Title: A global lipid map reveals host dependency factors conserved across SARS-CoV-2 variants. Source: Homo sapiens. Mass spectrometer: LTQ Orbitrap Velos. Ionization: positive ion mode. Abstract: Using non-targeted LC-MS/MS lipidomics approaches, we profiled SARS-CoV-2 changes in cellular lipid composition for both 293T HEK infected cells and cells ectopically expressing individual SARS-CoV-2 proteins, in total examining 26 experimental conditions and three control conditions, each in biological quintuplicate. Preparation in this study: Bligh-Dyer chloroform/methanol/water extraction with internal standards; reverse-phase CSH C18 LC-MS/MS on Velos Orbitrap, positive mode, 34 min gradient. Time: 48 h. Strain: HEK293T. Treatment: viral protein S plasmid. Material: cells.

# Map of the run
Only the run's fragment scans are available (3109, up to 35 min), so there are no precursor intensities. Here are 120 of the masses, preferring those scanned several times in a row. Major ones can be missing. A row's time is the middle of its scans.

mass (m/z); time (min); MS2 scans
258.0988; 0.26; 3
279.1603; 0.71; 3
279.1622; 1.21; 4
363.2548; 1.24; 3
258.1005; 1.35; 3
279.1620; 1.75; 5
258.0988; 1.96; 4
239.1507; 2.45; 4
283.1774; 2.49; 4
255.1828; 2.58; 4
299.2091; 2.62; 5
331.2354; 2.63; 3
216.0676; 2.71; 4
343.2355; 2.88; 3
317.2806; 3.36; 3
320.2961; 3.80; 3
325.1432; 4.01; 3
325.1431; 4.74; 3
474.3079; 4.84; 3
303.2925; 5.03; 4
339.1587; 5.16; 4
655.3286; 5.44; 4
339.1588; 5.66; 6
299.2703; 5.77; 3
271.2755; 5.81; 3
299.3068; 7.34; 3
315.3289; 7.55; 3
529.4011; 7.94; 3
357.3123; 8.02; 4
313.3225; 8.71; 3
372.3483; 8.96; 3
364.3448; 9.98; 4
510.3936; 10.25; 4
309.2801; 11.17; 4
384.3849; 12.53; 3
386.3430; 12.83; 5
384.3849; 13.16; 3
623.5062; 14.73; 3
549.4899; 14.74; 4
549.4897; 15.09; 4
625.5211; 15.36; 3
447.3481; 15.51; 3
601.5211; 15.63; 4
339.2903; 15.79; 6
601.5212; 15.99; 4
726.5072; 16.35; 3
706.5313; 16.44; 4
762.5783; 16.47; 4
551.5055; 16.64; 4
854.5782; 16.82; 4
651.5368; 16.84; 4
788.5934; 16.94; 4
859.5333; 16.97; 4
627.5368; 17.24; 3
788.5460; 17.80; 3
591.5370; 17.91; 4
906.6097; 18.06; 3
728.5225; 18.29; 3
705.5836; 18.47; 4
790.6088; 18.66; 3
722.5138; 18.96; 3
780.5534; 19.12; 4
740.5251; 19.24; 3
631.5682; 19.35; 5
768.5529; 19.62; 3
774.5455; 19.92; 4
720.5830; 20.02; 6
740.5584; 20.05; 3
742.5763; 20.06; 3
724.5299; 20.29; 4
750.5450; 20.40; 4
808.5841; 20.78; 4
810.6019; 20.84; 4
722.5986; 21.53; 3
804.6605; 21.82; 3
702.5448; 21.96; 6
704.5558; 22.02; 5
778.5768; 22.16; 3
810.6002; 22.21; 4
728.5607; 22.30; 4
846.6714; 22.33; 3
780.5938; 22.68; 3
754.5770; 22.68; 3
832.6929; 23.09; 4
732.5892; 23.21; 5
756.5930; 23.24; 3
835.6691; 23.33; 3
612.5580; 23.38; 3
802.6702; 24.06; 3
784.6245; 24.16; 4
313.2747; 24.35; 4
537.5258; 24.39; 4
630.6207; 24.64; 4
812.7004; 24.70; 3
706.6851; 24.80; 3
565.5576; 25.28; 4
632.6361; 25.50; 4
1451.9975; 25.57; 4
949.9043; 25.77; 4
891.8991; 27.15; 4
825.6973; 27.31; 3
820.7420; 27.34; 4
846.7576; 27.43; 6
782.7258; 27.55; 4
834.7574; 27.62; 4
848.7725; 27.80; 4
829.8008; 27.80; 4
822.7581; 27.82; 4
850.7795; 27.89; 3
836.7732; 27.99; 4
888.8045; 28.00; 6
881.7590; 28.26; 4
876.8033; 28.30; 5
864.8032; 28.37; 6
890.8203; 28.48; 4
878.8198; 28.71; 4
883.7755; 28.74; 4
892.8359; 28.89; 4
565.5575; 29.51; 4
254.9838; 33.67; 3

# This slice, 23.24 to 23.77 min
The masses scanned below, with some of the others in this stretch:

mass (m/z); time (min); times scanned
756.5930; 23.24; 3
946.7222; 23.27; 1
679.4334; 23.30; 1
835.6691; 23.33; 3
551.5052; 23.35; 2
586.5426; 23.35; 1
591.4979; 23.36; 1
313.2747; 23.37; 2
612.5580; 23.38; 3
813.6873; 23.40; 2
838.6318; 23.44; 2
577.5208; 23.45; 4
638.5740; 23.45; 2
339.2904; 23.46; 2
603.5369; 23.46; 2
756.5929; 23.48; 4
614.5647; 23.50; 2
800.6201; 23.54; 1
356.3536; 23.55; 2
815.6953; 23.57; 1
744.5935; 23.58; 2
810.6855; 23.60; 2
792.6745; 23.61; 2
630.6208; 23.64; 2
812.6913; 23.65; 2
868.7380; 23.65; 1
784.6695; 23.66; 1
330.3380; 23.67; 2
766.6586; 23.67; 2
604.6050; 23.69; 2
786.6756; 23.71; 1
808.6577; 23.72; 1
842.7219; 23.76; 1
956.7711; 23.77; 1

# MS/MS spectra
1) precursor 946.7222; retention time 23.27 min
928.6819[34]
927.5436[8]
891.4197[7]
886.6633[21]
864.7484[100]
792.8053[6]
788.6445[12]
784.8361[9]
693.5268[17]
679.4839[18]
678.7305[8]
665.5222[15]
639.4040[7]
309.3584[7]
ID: Tentative composition C52H100NO13+. A better scan would help confirm this.

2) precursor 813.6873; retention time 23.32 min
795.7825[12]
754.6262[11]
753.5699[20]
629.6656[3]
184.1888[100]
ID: Tentative composition C47H94N2O6P+. A better scan would help confirm this. Much of the strong signal is not assigned to this ion.

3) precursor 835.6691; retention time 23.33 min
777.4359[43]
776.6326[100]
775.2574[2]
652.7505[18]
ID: Probably SM 42:2;O2, C47H93N2O6P, as [M+Na]+. A better scan would help confirm this. Confidence 0.89.

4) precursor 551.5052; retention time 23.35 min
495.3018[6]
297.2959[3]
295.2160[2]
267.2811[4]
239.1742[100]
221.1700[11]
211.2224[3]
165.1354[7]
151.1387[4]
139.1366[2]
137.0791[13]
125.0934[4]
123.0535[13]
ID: Tentative composition C35H67O4+. A better scan would help confirm this. Much of the strong signal is not assigned to this ion.

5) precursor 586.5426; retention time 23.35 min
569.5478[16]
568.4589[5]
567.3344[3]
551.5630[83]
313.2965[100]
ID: The ion is C35H72NO5+. A better scan would help confirm this.

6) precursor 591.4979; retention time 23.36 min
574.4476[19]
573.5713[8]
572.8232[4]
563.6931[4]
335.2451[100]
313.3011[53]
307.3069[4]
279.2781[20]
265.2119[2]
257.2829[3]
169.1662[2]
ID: Tentative composition C35H68NaO5+. This ion alone may not settle the call.

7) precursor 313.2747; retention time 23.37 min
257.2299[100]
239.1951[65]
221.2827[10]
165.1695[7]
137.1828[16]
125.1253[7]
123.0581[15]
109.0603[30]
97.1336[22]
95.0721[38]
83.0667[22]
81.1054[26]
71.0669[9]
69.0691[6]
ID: Tentative composition C19H37O3+. A better scan would help confirm this. Much of the strong signal is not assigned to this ion.

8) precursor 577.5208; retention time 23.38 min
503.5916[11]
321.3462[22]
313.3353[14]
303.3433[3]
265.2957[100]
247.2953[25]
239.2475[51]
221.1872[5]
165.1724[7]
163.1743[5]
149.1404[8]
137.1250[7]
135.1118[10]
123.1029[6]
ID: Tentative composition C37H69O4+. A better scan would help confirm this. Much of the strong signal is not assigned to this ion.

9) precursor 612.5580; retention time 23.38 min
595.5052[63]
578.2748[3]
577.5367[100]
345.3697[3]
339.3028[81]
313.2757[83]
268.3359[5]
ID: The ion is C37H74NO5+. Much of the strong signal is not assigned to this ion.

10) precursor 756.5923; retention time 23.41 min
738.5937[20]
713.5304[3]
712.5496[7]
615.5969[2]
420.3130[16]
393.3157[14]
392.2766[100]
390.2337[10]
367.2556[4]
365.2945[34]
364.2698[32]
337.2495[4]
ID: Tentative composition C43H83NO7P+. A better scan would help confirm this.

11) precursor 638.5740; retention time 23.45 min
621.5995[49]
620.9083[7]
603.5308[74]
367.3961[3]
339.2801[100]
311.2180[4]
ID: The ion is C39H76NO5+.

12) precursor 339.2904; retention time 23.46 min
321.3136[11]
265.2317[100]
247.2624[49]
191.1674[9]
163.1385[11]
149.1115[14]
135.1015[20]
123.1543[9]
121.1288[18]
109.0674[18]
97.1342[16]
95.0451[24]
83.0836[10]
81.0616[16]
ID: The ion is C21H39O3+. A better scan would help confirm this. Much of the strong signal is not assigned to this ion.

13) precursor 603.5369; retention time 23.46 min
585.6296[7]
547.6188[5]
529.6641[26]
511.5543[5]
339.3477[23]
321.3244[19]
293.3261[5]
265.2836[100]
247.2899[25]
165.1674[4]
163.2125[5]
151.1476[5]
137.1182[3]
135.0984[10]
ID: Tentative composition C39H71O4+. Much of the strong signal is not assigned to this ion.

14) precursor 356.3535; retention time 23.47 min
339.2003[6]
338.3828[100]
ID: The ion is C22H46NO2+. Much of the strong signal is not assigned to this ion.

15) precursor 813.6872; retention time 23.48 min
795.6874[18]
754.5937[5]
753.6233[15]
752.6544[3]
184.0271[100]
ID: Elutes with scan 3, and the two masses fit one molecule, C47H93N2O6P, as [M+Na]+ there and [M+H]+ here. So this ion is probably C47H94N2O6P+.

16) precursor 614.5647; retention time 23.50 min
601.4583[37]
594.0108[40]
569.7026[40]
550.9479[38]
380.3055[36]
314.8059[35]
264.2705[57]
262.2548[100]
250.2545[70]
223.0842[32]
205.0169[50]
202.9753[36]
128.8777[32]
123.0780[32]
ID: Tentative composition C37H74NO5+. What was isolated is the M+2 isotope of that ion.

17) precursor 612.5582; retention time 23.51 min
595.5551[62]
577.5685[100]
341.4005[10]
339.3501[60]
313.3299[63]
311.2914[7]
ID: The ion is C37H74NO5+. A better scan would help confirm this. Much of the strong signal is not assigned to this ion.

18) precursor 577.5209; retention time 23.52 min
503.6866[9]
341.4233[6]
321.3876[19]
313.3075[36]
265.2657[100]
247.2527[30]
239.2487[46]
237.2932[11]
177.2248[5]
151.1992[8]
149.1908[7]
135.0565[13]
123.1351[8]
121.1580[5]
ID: The ion is C37H69O4+. A better scan would help confirm this. Much of the strong signal is not assigned to this ion.

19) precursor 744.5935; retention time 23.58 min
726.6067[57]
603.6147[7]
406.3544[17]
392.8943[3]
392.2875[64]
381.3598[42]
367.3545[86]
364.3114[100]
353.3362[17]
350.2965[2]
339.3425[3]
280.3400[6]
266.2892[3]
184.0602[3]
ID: Tentative composition C42H83NO7P+. A better scan would help confirm this.

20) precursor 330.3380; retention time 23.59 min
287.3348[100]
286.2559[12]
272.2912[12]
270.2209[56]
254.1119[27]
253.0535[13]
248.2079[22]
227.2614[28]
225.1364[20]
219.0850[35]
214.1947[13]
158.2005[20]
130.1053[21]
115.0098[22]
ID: Tentative composition C20H44NO2+. Much of the strong signal is not assigned to this ion.

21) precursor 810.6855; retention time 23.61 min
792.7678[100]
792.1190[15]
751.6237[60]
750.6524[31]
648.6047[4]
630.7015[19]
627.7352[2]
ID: Tentative composition C48H92NO8+. A better scan would help confirm this. Much of the strong signal is not assigned to this ion.

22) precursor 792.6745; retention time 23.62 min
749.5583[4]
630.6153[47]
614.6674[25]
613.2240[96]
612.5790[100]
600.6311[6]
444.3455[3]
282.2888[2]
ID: The ion is C48H90NO7+. A better scan would help confirm this.

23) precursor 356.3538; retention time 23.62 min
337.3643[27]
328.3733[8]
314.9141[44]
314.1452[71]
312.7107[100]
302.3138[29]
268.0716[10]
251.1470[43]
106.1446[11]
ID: Tentative composition C22H46NO2+. Much of the strong signal is not assigned to this ion.

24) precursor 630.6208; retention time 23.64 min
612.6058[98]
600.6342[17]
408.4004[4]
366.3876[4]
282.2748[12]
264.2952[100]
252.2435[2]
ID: The ion is C42H80NO2+. A better scan would help confirm this. Much of the strong signal is not assigned to this ion.

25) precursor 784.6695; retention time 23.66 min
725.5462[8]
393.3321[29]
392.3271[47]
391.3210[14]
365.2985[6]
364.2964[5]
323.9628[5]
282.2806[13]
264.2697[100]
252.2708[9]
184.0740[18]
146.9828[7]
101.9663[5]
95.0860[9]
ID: hexosylceramide; HexCer 18:1;O2/22:0; C46H89NO8; [M+H]+.
Annotated peaks:
- m/z 95.0860 C7H11+
- m/z 264.2697 C18H34N+
- m/z 282.2806 C18H36NO+
- m/z 391.3210 C25H43O3+

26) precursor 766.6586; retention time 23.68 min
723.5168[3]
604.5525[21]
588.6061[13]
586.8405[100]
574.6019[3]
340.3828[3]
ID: The ion is C46H88NO7+. A better scan would help confirm this. Much of the strong signal is not assigned to this ion.

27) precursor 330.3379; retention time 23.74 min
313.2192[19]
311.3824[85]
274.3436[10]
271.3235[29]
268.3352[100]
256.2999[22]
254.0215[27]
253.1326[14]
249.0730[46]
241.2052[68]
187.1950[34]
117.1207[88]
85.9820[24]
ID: Tentative composition C20H44NO2+. Much of the strong signal is not assigned to this ion.

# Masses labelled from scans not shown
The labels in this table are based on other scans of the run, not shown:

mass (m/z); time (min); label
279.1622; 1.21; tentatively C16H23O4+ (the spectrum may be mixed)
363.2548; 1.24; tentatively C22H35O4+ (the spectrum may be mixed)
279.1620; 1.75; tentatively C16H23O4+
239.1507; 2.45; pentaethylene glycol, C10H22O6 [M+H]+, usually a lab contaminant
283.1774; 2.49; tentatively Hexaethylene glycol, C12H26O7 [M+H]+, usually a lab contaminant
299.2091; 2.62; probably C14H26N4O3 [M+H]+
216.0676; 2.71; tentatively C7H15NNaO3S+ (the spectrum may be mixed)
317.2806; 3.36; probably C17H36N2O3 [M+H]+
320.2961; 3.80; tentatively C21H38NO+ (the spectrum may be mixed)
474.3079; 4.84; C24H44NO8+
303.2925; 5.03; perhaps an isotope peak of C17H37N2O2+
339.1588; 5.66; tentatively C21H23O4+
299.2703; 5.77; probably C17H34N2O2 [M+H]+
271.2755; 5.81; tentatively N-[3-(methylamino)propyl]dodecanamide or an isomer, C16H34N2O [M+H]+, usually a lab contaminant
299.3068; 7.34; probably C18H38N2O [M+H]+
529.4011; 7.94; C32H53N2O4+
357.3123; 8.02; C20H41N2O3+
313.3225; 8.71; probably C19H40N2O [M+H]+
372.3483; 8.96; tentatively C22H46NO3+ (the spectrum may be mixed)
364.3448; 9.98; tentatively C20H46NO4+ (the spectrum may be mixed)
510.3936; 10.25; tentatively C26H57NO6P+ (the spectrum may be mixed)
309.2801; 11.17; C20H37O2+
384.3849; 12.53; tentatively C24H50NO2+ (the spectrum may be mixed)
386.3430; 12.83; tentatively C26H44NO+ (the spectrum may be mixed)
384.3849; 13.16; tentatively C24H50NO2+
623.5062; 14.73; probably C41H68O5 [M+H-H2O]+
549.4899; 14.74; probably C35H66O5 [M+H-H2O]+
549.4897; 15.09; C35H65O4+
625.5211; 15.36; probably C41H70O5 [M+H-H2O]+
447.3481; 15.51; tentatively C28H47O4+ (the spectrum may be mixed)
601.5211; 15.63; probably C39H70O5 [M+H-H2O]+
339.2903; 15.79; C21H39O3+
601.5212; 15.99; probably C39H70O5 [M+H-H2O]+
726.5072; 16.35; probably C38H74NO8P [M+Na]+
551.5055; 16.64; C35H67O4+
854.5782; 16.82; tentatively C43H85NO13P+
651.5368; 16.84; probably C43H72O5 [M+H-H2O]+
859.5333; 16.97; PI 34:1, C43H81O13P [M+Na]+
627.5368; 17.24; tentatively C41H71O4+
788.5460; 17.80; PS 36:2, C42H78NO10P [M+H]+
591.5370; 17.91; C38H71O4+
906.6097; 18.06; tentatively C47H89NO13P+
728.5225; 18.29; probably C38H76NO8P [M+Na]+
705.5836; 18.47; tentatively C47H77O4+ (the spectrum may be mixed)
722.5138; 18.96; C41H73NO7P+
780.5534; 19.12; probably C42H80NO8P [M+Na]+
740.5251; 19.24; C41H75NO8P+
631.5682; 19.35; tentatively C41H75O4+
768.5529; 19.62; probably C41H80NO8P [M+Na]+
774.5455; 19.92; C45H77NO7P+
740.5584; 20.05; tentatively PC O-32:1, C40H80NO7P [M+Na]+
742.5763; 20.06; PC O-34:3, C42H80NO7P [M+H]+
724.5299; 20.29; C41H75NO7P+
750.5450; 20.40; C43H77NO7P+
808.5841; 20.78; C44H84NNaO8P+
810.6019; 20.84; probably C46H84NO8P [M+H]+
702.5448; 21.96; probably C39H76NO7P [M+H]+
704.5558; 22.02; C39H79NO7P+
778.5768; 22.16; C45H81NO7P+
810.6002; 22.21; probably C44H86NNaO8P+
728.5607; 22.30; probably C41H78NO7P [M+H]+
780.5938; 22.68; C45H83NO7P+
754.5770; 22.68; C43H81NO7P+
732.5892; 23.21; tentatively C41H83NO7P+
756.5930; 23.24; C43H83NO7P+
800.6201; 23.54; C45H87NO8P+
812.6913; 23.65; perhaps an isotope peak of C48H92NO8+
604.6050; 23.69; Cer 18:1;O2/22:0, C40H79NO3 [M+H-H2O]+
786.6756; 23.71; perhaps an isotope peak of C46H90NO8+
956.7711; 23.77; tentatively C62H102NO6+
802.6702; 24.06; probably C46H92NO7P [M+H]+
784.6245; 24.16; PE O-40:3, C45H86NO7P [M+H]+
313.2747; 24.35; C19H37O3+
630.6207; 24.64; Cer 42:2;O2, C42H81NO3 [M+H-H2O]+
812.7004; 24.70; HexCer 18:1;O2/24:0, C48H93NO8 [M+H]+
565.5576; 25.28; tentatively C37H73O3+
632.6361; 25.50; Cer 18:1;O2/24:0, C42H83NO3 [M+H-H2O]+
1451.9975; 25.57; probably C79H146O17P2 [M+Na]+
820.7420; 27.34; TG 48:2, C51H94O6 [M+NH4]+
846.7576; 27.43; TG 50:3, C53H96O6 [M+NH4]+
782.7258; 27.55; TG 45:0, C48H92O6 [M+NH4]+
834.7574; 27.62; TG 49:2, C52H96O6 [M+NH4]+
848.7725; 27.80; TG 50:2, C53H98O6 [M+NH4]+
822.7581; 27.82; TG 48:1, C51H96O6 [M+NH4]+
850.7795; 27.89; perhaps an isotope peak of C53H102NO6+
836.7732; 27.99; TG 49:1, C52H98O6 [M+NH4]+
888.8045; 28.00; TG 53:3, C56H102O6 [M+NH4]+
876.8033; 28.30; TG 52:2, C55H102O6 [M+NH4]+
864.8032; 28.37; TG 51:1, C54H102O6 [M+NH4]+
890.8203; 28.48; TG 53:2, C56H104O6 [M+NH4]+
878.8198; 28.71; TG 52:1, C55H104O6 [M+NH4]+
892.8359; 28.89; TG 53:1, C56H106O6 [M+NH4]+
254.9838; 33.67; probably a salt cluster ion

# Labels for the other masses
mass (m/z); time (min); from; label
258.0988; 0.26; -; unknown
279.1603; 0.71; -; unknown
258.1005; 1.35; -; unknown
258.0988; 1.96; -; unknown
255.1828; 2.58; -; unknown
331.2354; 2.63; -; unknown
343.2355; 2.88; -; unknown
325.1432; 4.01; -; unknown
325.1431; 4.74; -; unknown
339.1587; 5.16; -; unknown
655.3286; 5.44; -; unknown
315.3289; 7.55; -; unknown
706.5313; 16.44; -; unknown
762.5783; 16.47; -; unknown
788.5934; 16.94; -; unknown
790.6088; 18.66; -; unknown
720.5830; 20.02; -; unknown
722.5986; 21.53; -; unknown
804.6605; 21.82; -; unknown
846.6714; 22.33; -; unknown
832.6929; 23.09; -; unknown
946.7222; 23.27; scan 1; tentatively C52H100NO13+
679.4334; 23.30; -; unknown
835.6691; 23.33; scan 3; likely SM 42:2;O2, C47H93N2O6P [M+Na]+
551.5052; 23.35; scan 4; tentatively C35H67O4+ (the spectrum may be mixed)
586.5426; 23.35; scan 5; probably C35H72NO5+
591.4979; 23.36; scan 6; tentatively C35H68NaO5+
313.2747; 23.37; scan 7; tentatively C19H37O3+ (the spectrum may be mixed)
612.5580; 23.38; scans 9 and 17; probably C37H74NO5+ (the spectrum may be mixed)
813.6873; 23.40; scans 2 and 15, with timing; probably [M+H]+ of the molecule that gives 835.6691 (likely SM 42:2;O2)
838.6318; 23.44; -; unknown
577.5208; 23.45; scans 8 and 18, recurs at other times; tentatively C37H69O4+ (the spectrum may be mixed) (perhaps background, or a peak's tail)
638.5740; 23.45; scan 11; probably C39H76NO5+
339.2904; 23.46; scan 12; probably C21H39O3+ (the spectrum may be mixed)
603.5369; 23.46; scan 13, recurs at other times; tentatively C39H71O4+ (the spectrum may be mixed) (perhaps background, or a peak's tail)
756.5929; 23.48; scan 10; tentatively C43H83NO7P+
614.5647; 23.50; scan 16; perhaps an isotope peak of C37H74NO5+
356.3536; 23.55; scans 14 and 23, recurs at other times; probably C22H46NO2+ (the spectrum may be mixed) (perhaps background, or a peak's tail)
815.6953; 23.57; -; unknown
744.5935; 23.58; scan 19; tentatively C42H83NO7P+
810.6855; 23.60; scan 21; tentatively C48H92NO8+ (the spectrum may be mixed)
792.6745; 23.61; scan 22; probably C48H90NO7+
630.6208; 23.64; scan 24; probably C42H80NO2+ (the spectrum may be mixed)
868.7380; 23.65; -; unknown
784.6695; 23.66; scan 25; HexCer 18:1;O2/22:0, C46H89NO8 [M+H]+
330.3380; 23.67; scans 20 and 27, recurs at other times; tentatively C20H44NO2+ (the spectrum may be mixed) (perhaps background, or a peak's tail)
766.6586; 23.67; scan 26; probably C46H88NO7+ (the spectrum may be mixed)
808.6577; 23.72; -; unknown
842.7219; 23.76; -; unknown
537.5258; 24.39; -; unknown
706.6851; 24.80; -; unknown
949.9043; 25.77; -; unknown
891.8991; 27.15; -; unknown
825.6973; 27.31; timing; probably [M+Na]+ of the molecule that gives 820.7420 (TG 48:2)
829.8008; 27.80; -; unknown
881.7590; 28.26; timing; probably [M+Na]+ of the molecule that gives 876.8033 (TG 52:2)
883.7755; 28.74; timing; probably [M+Na]+ of the molecule that gives 878.8198 (TG 52:1)
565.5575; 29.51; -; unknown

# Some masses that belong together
- At 23.33 min, 2 masses probably come from one molecule, likely SM 42:2;O2 (C47H93N2O6P): 835.6691 [M+Na]+ and 813.6873 [M+H]+.
- At 27.34 min, 2 masses probably come from one molecule, TG 48:2 (C51H94O6): 820.7420 [M+NH4]+ and 825.6973 [M+Na]+.
- At 28.30 min, 2 masses probably come from one molecule, TG 52:2 (C55H102O6): 876.8033 [M+NH4]+ and 881.7590 [M+Na]+.
- At 28.71 min, 2 masses probably come from one molecule, TG 52:1 (C55H104O6): 878.8198 [M+NH4]+ and 883.7755 [M+Na]+.